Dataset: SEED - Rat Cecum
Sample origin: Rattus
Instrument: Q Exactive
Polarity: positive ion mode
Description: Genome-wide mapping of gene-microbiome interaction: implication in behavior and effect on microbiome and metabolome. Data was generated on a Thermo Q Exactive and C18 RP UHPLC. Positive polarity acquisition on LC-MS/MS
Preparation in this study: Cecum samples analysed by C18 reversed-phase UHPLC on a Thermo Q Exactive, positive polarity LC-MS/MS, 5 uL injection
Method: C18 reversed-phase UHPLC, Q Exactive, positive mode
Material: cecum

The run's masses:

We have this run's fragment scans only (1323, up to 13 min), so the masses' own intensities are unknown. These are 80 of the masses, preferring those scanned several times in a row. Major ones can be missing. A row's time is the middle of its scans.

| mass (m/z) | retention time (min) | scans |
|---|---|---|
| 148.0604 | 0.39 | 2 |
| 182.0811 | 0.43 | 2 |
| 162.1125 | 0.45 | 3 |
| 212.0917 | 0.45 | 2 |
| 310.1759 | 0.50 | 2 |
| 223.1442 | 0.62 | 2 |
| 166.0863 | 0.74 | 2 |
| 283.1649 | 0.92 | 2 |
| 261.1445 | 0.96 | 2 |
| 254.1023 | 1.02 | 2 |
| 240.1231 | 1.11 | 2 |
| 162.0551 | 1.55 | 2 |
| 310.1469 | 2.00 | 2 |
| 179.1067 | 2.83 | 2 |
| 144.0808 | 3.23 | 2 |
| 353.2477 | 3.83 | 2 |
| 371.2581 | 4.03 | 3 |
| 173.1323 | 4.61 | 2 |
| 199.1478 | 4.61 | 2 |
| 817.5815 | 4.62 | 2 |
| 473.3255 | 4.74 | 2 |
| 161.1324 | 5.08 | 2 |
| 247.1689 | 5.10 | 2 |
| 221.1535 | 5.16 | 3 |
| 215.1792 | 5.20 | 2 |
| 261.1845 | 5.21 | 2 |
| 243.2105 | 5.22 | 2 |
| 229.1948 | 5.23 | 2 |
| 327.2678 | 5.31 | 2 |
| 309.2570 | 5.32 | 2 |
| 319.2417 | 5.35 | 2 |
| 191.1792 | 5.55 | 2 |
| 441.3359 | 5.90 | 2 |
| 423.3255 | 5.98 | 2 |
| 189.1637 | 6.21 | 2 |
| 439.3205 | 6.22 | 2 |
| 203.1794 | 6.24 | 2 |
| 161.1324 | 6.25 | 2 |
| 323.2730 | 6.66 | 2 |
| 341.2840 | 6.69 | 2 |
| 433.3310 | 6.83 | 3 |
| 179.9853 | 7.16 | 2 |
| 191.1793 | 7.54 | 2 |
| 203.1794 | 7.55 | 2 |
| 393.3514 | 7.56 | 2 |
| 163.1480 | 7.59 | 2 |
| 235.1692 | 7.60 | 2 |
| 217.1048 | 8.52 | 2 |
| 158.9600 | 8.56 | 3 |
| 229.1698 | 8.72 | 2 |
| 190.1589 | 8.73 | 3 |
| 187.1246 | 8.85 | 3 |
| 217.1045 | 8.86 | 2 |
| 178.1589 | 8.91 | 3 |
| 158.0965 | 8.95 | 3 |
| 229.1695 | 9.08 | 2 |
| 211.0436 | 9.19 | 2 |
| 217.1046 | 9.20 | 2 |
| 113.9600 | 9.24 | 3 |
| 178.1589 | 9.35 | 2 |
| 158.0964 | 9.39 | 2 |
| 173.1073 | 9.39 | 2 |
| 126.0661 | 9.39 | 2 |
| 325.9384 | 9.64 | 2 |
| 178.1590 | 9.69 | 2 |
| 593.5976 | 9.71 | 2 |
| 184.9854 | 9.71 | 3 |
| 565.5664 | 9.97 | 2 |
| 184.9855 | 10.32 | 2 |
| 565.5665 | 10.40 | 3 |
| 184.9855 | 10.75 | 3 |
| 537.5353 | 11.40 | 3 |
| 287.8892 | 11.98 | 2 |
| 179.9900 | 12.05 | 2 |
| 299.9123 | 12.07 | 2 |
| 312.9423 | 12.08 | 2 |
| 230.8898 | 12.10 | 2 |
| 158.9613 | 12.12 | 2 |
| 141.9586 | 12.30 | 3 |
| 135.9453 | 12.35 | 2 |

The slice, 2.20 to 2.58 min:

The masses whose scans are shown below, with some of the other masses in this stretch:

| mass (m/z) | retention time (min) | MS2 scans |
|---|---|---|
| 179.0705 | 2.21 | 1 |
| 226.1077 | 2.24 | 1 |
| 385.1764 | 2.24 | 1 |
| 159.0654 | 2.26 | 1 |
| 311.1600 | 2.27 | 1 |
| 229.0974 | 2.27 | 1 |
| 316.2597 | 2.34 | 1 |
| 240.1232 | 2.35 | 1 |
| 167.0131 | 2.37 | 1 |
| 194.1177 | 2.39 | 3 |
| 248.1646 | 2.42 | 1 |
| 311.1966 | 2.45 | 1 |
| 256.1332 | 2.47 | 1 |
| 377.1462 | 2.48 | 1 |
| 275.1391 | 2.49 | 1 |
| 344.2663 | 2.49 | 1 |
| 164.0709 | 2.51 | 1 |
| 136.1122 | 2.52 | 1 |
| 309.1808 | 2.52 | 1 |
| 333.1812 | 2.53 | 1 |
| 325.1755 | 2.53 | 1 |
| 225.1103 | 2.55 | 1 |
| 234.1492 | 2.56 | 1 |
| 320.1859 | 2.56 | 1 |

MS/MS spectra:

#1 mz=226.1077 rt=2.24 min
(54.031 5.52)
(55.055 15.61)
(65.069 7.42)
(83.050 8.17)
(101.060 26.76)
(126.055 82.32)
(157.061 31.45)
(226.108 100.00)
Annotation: Tentative composition C11H16NO4+.
Peaks:
  55.055 C4H7+
  83.050 C5H7O+
  101.060 C5H9O2+
  126.055 C6H8NO2+
  226.108 precursor
Candidates for C11H15NO4 [M+H]+, with the chance of each:
  5-(3-hydroxy-2-methyl-4-oxo-1-pyridinyl)pentanoic acid, Cc1c(O)c(=O)ccn1CCCCC(=O)O, p=35%
  other, p=65%

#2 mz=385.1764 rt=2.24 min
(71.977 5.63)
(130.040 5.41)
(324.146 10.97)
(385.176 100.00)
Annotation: Tentative composition C21H25N2O5+. A better scan would help confirm this.

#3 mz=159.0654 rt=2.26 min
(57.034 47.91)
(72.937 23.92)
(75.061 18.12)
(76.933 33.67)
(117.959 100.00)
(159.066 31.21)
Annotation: Tentative composition C7H11O4+. A better scan would help confirm this.

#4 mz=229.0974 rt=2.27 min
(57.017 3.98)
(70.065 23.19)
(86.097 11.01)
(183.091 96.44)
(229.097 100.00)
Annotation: Tentative composition C13H13N2O2+.
Peaks:
  70.065 C4H8N+
  183.091 C12H11N2+ loss of CH2O2
  229.097 precursor
Candidates for C13H12N2O2 [M+H]+, with the chance of each:
  CC1=NC(C(=O)O)Cc2c1[nH]c1ccccc21, p=32%
  other, p=68%

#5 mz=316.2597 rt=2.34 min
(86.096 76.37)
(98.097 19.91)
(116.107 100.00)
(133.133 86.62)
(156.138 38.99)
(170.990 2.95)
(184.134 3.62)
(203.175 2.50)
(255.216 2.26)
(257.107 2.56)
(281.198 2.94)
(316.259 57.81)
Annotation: Tentative formulas, best first: C16H34N3O3+ 0.61. The first would be C16H33N3O3 as [M+H]+. If C16H34N3O3+: fragment formulas: 156.138 C9H18NO+, 133.133 C6H17N2O+, 116.107 C6H14NO+, 98.097 C6H12N+, 86.096 C5H12N+.

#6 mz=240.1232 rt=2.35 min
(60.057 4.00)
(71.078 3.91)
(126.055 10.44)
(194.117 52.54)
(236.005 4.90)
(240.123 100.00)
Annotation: Likely formula C12H17NO4 ([M+H]+, ion C12H18NO4+).
Peaks:
  126.055 C6H8NO2+
  194.117 C11H16NO2+ loss of CH2O2
  240.123 precursor
Candidates for C12H17NO4 [M+H]+, with the chance of each:
  CCC(C(=O)O)N1C(=O)C2CCCCC2C1=O, p=33%
  other, p=67%

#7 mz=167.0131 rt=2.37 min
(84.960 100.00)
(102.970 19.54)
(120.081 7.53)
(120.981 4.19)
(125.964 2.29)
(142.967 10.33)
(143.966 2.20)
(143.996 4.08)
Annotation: Probably not a sample metabolite as such: calcium adduct ion, CaC5H7N2O2+.

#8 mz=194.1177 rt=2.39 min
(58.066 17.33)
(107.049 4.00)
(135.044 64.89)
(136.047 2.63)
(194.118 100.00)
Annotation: Tentatively (4-carboxyphenyl)methyl-trimethylazanium, C[N+](C)(C)Cc1ccc(C(=O)O)cc1 or a related isomer (C11H16NO2, [M]+).
Peaks:
  58.066 C3H8N+
  107.049 C7H7O+ loss of C4H9NO
  135.044 C8H7O2+ loss of C3H9N
  194.118 precursor
Candidates for C11H16NO2 [M]+, with the chance of each:
  (4-carboxyphenyl)methyl-trimethylazanium, C[N+](C)(C)Cc1ccc(C(=O)O)cc1, p=35%
  (3-carboxyphenyl)methyl-trimethylazanium, C[N+](C)(C)Cc1cccc(C(=O)O)c1, p=6%
  other, p=59%

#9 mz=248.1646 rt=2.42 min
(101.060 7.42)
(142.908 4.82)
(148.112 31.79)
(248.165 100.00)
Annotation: Likely formula C15H21NO2 ([M+H]+, ion C15H22NO2+).
Peaks:
  101.060 C5H9O2+
  148.112 C10H14N+
  248.165 precursor

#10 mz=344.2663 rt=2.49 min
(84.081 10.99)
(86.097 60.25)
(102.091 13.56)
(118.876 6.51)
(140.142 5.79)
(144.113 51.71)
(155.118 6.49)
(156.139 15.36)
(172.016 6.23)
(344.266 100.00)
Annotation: By mass alone: 156.139 C9H18NO+, 155.118 C8H15N2O+, 144.113 C6H14N3O+, 102.091 C5H12NO+, 86.097 C5H12N+, 84.081 C5H10N+. Possible markers: 86.097 (leucine or isoleucine immonium), 84.081 (lysine or pipecolate immonium).

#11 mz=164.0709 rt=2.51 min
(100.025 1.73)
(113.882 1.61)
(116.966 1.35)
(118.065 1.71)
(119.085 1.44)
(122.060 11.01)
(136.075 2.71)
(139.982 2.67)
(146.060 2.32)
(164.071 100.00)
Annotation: Likely formula C9H9NO2 ([M+H]+, ion C9H10NO2+).
Peaks:
  118.065 C8H8N+ loss of CH2O2
  122.060 C7H8NO+ loss of C2H2O
  136.075 C8H10NO+ loss of CO
  146.060 C9H8NO+ loss of H2O
  164.071 precursor
Candidates for C9H9NO2 [M+H]+, with the chance of each:
  7-Hydroxy-3,4-dihydrocarbostyril, O=C1CCc2ccc(O)cc2N1, p=5%
  O=C1CCc2cc(O)ccc2N1, p=3%
  O=C1CCc2cccc(O)c2N1, p=3%
  other, p=89%

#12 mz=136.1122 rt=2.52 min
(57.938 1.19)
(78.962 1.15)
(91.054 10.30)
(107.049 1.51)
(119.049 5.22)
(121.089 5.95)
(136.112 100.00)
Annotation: The ion is C9H14N+.
Peaks:
  91.054 C7H7+ loss of C2H7N
  121.089 C8H11N+•
  136.112 precursor

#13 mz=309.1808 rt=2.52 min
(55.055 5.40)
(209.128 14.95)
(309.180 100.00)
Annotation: Likely formula C16H24N2O4 ([M+H]+, ion C16H25N2O4+).
Peaks:
  55.055 C4H7+
  209.128 C11H17N2O2+
  309.180 precursor

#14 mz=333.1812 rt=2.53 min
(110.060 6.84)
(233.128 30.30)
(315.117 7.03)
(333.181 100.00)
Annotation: Tentative composition C18H25N2O4+.
Peaks:
  110.060 C6H8NO+
  233.128 C13H17N2O2+
  333.181 precursor

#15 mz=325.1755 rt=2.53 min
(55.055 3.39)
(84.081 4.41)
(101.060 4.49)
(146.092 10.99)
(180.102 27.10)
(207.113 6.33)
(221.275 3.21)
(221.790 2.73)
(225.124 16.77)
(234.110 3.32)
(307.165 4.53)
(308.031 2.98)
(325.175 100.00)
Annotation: Tentative composition C16H25N2O5+. A better scan would help confirm this.
Peaks:
  55.055 C4H7+
  84.081 C5H10N+
  101.060 C5H9O2+
  180.102 C10H14NO2+
  207.113 C11H15N2O2+
  225.124 C11H17N2O3+
  307.165 C16H23N2O4+ loss of H2O
  325.175 precursor

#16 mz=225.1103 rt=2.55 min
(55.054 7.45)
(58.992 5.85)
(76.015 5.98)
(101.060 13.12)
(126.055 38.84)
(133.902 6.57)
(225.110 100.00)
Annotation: By mass alone: 101.060 C5H9O2+, 55.054 C4H7+.

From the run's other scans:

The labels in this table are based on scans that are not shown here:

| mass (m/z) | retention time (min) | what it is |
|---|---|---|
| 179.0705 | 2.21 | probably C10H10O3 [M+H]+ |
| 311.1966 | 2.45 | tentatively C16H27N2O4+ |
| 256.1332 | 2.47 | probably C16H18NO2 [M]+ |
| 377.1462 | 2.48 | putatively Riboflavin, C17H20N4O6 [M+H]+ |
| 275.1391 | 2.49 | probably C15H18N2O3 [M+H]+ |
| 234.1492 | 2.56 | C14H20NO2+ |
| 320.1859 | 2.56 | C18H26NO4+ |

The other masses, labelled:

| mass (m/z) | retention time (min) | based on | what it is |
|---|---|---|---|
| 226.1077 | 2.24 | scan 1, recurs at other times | tentatively C11H16NO4+ (perhaps background, or a peak's tail) |
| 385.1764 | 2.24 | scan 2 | tentatively C21H25N2O5+ |
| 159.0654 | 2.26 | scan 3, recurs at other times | tentatively C7H11O4+ (perhaps background, or a peak's tail) |
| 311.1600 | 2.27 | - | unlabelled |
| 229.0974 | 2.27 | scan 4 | tentatively C13H13N2O2+ |
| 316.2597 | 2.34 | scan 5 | unlabelled |
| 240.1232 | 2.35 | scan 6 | probably C12H17NO4 [M+H]+ |
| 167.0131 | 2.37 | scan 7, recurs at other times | probably a calcium adduct ion (perhaps background, or a peak's tail) |
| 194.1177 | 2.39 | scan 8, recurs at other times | tentatively (4-carboxyphenyl)methyl-trimethylazanium or an isomer, C11H16NO2 [M]+, usually a lab contaminant (perhaps background, or a peak's tail) |
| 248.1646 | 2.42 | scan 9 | probably C15H21NO2 [M+H]+ |
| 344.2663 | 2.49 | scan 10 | unlabelled |
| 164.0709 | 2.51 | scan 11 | probably C9H9NO2 [M+H]+ |
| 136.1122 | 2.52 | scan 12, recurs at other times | C9H14N+ (perhaps background, or a peak's tail) |
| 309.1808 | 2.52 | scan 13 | probably C16H24N2O4 [M+H]+ |
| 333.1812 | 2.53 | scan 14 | tentatively C18H25N2O4+ |
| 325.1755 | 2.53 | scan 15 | tentatively C16H25N2O5+ |
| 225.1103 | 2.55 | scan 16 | unlabelled |